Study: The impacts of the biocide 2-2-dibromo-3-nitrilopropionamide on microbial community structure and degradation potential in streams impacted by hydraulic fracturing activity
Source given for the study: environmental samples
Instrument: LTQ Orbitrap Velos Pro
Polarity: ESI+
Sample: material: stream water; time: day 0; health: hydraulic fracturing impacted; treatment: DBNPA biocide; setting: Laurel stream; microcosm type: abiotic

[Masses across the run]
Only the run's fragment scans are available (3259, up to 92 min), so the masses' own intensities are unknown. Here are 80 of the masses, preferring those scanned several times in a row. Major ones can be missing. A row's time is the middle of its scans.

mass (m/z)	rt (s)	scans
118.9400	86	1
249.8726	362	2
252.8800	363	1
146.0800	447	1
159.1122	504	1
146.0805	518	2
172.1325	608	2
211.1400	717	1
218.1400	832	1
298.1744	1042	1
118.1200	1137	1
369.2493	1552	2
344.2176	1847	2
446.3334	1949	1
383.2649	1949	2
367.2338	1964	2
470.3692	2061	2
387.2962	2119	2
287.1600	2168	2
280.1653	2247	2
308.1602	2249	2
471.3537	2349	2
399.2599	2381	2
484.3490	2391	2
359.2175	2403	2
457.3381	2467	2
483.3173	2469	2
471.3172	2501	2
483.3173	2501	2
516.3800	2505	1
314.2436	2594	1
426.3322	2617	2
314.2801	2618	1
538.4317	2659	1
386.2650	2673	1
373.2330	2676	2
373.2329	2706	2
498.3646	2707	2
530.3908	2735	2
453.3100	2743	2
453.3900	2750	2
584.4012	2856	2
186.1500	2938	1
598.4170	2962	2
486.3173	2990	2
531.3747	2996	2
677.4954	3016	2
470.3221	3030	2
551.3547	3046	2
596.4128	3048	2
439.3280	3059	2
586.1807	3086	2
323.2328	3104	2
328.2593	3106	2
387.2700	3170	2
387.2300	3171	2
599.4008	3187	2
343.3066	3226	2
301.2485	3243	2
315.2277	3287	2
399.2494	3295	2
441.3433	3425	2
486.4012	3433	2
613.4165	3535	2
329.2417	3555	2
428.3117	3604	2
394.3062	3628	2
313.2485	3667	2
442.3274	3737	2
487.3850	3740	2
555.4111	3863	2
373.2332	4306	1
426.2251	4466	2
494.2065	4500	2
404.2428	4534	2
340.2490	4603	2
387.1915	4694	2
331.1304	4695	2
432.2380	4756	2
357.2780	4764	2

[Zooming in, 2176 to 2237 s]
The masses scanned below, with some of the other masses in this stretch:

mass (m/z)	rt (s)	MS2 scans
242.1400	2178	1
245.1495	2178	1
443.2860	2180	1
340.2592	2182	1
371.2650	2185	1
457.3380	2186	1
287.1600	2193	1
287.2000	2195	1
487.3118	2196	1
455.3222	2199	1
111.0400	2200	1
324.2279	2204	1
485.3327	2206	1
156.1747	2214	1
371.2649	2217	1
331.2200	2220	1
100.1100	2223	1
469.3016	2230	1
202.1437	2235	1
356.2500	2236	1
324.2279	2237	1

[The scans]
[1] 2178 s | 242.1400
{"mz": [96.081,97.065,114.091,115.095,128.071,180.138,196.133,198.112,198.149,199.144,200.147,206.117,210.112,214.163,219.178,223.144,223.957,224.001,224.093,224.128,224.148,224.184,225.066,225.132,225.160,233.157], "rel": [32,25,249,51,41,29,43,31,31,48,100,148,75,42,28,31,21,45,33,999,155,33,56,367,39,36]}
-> Ion C12H20NO4+, likely [M+H]+ of C12H19NO4; structure open.
Peak formulas, by exact mass: 224.128 = C12H18NO3+ (H2O lost); 210.112 = C11H16NO3+ (CH4O lost); 206.117 = C12H16NO2+ (2 H2O lost); 196.133 = C11H18NO2+ (CH2O2 lost); 128.071 = C6H10NO2+; 114.091 = C6H12NO+

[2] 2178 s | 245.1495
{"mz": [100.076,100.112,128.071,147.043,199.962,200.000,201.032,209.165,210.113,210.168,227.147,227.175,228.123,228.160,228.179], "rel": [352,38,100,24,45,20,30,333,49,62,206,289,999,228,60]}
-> Best ion formula, uncertain: C11H21N2O4+.
Peak formulas, by exact mass: 228.123 = C11H18NO4+ (NH3 lost); 210.113 = C11H16NO3+ (H2O + NH3 lost); 128.071 = C6H10NO2+; 100.076 = C5H10NO+

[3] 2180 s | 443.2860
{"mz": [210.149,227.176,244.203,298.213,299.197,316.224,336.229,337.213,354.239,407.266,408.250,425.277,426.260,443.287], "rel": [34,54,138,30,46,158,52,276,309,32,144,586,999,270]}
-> Ion C21H39N4O6+, likely [M+H]+ of C21H38N4O6; structure open. Likely class: Carboxylic acids and derivatives.
Peak formulas, by exact mass: 443.287 = C21H39N4O6+ (precursor); 426.260 = C21H36N3O6+ (NH3 lost); 425.277 = C21H37N4O5+ (H2O lost); 408.250 = C21H34N3O5+ (H2O + NH3 lost); 354.239 = C18H32N3O4+ (C3H7NO2 lost); 337.213 = C18H29N2O4+; 336.229 = C18H30N3O3+; 316.224 = C15H30N3O4+; 299.197 = C15H27N2O4+; 244.203 = C12H26N3O2+; 227.176 = C12H23N2O2+

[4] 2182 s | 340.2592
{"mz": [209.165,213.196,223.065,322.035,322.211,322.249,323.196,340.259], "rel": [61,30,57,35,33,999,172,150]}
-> Ion C18H34N3O3+, likely [M+H]+ of C18H33N3O3; structure open.
Structure candidates for C18H33N3O3 [M+H]+, most likely first: O=C1CCCCCNC(=O)CCCCC(=O)NCCCCCCN1 (in silico): 0.18; O=C1CCCCCNC(=O)CCCCCNC(=O)CCCCCN1: 0.16; something else: 0.66
Peak formulas, by exact mass: 340.259 = C18H34N3O3+ (precursor); 322.249 = C18H32N3O2+ (H2O lost); 209.165 = C12H21N2O+

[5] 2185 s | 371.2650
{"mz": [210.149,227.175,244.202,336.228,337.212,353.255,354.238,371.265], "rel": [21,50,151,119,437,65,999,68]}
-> [M+H]+ of C18H34N4O4; a weak lead is N'-[6-[(6-amino-6-oxohexanoyl)amino]hexyl]hexanediamide, NC(=O)CCCCC(=O)NCCCCCCNC(=O)CCCCC(N)=O or something close to it.
Structure candidates for C18H34N4O4 [M+H]+, most likely first: N'-[6-[(6-amino-6-oxohexanoyl)amino]hexyl]hexanediamide, NC(=O)CCCCC(=O)NCCCCCCNC(=O)CCCCC(N)=O: 0.23; something else: 0.77
Peak formulas, by exact mass: 371.265 = C18H35N4O4+ (precursor); 354.238 = C18H32N3O4+ (NH3 lost); 353.255 = C18H33N4O3+ (H2O lost); 336.228 = C18H30N3O3+ (H2O + NH3 lost); 244.202 = C12H26N3O2+; 227.175 = C12H23N2O2+

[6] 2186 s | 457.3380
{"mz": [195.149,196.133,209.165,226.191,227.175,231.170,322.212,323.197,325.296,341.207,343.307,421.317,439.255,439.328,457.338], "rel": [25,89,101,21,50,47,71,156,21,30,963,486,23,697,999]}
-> Ion C23H45N4O5+, likely [M+H]+ of C23H44N4O5; structure open.
Peak formulas, by exact mass: 457.338 = C23H45N4O5+ (precursor); 439.328 = C23H43N4O4+ (H2O lost); 421.317 = C23H41N4O3+ (2 H2O lost); 343.307 = C18H39N4O2+; 231.170 = C11H23N2O3+; 227.175 = C12H23N2O2+; 209.165 = C12H21N2O+; 196.133 = C11H18NO2+

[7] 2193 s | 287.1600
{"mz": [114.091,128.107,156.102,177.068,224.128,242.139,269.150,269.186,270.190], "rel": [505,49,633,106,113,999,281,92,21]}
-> Best ion formula, uncertain: C13H23N2O5+.
Peak formulas, by exact mass: 269.150 = C13H21N2O4+ (H2O lost); 242.139 = C12H20NO4+ (CH3NO lost); 224.128 = C12H18NO3+ (CH5NO2 lost); 156.102 = C8H14NO2+; 128.107 = C7H14NO+; 114.091 = C6H12NO+

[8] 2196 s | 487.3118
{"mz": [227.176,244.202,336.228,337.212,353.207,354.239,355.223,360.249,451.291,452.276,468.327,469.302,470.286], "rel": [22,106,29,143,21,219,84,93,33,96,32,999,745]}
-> Best ion formula, uncertain: C23H43N4O7+.
Peak formulas, by exact mass: 470.286 = C23H40N3O7+ (NH3 lost); 469.302 = C23H41N4O6+ (H2O lost); 452.276 = C23H38N3O6+ (H2O + NH3 lost); 360.249 = C17H34N3O5+; 355.223 = C18H31N2O5+; 354.239 = C18H32N3O4+; 337.212 = C18H29N2O4+; 244.202 = C12H26N3O2+

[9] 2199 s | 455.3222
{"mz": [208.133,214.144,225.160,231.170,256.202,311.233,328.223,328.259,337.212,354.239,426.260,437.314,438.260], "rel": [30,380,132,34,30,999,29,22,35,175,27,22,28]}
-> Best ion formula, uncertain: C23H43N4O5+.
Peak formulas, by exact mass: 354.239 = C18H32N3O4+; 311.233 = C17H31N2O3+; 225.160 = C12H21N2O2+; 214.144 = C11H20NO3+

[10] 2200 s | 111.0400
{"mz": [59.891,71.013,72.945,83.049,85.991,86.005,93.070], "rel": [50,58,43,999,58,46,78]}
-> Unknown.

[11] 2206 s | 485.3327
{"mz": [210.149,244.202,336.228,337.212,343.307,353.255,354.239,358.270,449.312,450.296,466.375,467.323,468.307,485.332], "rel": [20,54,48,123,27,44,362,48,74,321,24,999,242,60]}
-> Ion C24H45N4O6+, likely [M+H]+ of C24H44N4O6; structure open.
Peak formulas, by exact mass: 485.332 = C24H45N4O6+ (precursor); 468.307 = C24H42N3O6+ (NH3 lost); 467.323 = C24H43N4O5+ (H2O lost); 450.296 = C24H40N3O5+ (H2O + NH3 lost); 449.312 = C24H41N4O4+ (2 H2O lost); 358.270 = C18H36N3O4+; 354.239 = C18H32N3O4+; 353.255 = C18H33N4O3+; 337.212 = C18H29N2O4+; 336.228 = C18H30N3O3+; 244.202 = C12H26N3O2+

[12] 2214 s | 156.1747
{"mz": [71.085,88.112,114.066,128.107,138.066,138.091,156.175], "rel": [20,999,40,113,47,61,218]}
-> Composition C10H22N+; not identified further.
Peak formulas, by exact mass: 156.175 = C10H22N+ (precursor); 88.112 = C5H14N+ (C5H8 lost)

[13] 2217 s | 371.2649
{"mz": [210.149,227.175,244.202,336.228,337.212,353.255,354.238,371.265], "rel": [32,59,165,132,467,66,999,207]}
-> [M+H]+ of C18H34N4O4; a weak lead is N'-[6-[(6-amino-6-oxohexanoyl)amino]hexyl]hexanediamide, NC(=O)CCCCC(=O)NCCCCCCNC(=O)CCCCC(N)=O or something close to it.
Structure candidates for C18H34N4O4 [M+H]+, most likely first: N'-[6-[(6-amino-6-oxohexanoyl)amino]hexyl]hexanediamide, NC(=O)CCCCC(=O)NCCCCCCNC(=O)CCCCC(N)=O: 0.23; something else: 0.77
Peak formulas, by exact mass: 371.265 = C18H35N4O4+ (precursor); 354.238 = C18H32N3O4+ (NH3 lost); 353.255 = C18H33N4O3+ (H2O lost); 336.228 = C18H30N3O3+ (H2O + NH3 lost); 244.202 = C12H26N3O2+; 227.175 = C12H23N2O2+

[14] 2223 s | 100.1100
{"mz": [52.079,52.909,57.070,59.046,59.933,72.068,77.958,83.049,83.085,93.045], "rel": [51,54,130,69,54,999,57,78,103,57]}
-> Low-mass fragments fit 83.085 C6H11+.

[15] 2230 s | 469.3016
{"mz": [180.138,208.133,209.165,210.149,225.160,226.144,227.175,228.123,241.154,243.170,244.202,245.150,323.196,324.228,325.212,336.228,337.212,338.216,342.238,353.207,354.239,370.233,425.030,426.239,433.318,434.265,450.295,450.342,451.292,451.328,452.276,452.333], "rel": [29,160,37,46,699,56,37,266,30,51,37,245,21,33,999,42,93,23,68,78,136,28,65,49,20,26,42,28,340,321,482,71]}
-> Best ion formula, uncertain: C23H41N4O6+.
Peak formulas, by exact mass: 452.276 = C23H38N3O6+ (NH3 lost); 451.292 = C23H39N4O5+ (H2O lost); 354.239 = C18H32N3O4+; 353.207 = C18H29N2O5+; 342.238 = C17H32N3O4+; 337.212 = C18H29N2O4+; 336.228 = C18H30N3O3+; 325.212 = C17H29N2O4+; 245.150 = C11H21N2O4+; 243.170 = C12H23N2O3+; 228.123 = C11H18NO4+; 226.144 = C12H20NO3+; 225.160 = C12H21N2O2+; 210.149 = C12H20NO2+; 208.133 = C12H18NO2+

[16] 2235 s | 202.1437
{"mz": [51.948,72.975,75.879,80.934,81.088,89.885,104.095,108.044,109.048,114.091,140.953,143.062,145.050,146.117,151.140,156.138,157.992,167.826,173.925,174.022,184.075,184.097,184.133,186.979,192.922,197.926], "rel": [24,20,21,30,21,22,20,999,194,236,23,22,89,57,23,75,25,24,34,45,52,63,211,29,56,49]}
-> Ion C10H20NO3+, likely [M+H]+ of C10H19NO3; structure open.
Peak formulas, by exact mass: 184.133 = C10H18NO2+ (H2O lost); 156.138 = C9H18NO+ (CH2O2 lost); 146.117 = C7H16NO2+ (C3H4O lost); 114.091 = C6H12NO+ (C4H8O2 lost); 108.044 = C6H6NO+

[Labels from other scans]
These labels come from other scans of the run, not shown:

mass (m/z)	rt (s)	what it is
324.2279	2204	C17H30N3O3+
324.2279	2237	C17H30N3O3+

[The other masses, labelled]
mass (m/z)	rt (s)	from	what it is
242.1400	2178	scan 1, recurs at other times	probably C12H19NO4 [M+H]+ (perhaps background, or a peak's tail)
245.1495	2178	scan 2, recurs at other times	tentatively C11H21N2O4+ (perhaps background, or a peak's tail)
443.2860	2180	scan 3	probably C21H38N4O6 [M+H]+
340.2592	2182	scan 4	probably C18H33N3O3 [M+H]+
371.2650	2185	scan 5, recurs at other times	tentatively N'-[6-[(6-amino-6-oxohexanoyl)amino]hexyl]hexanediamide or an isomer, C18H34N4O4 [M+H]+, usually a lab contaminant (perhaps background, or a peak's tail)
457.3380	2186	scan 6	probably C23H44N4O5 [M+H]+
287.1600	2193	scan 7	tentatively C13H23N2O5+
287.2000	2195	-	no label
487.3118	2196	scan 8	tentatively C23H43N4O7+
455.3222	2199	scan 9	tentatively C23H43N4O5+
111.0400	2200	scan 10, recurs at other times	no label (perhaps background, or a peak's tail)
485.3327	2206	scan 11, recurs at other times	probably C24H44N4O6 [M+H]+ (perhaps background, or a peak's tail)
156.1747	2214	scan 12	C10H22N+
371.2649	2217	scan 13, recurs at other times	tentatively N'-[6-[(6-amino-6-oxohexanoyl)amino]hexyl]hexanediamide or an isomer, C18H34N4O4 [M+H]+, usually a lab contaminant (perhaps background, or a peak's tail)
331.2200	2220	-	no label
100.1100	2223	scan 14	no label
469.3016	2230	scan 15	tentatively C23H41N4O6+
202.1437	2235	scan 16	probably C10H19NO3 [M+H]+
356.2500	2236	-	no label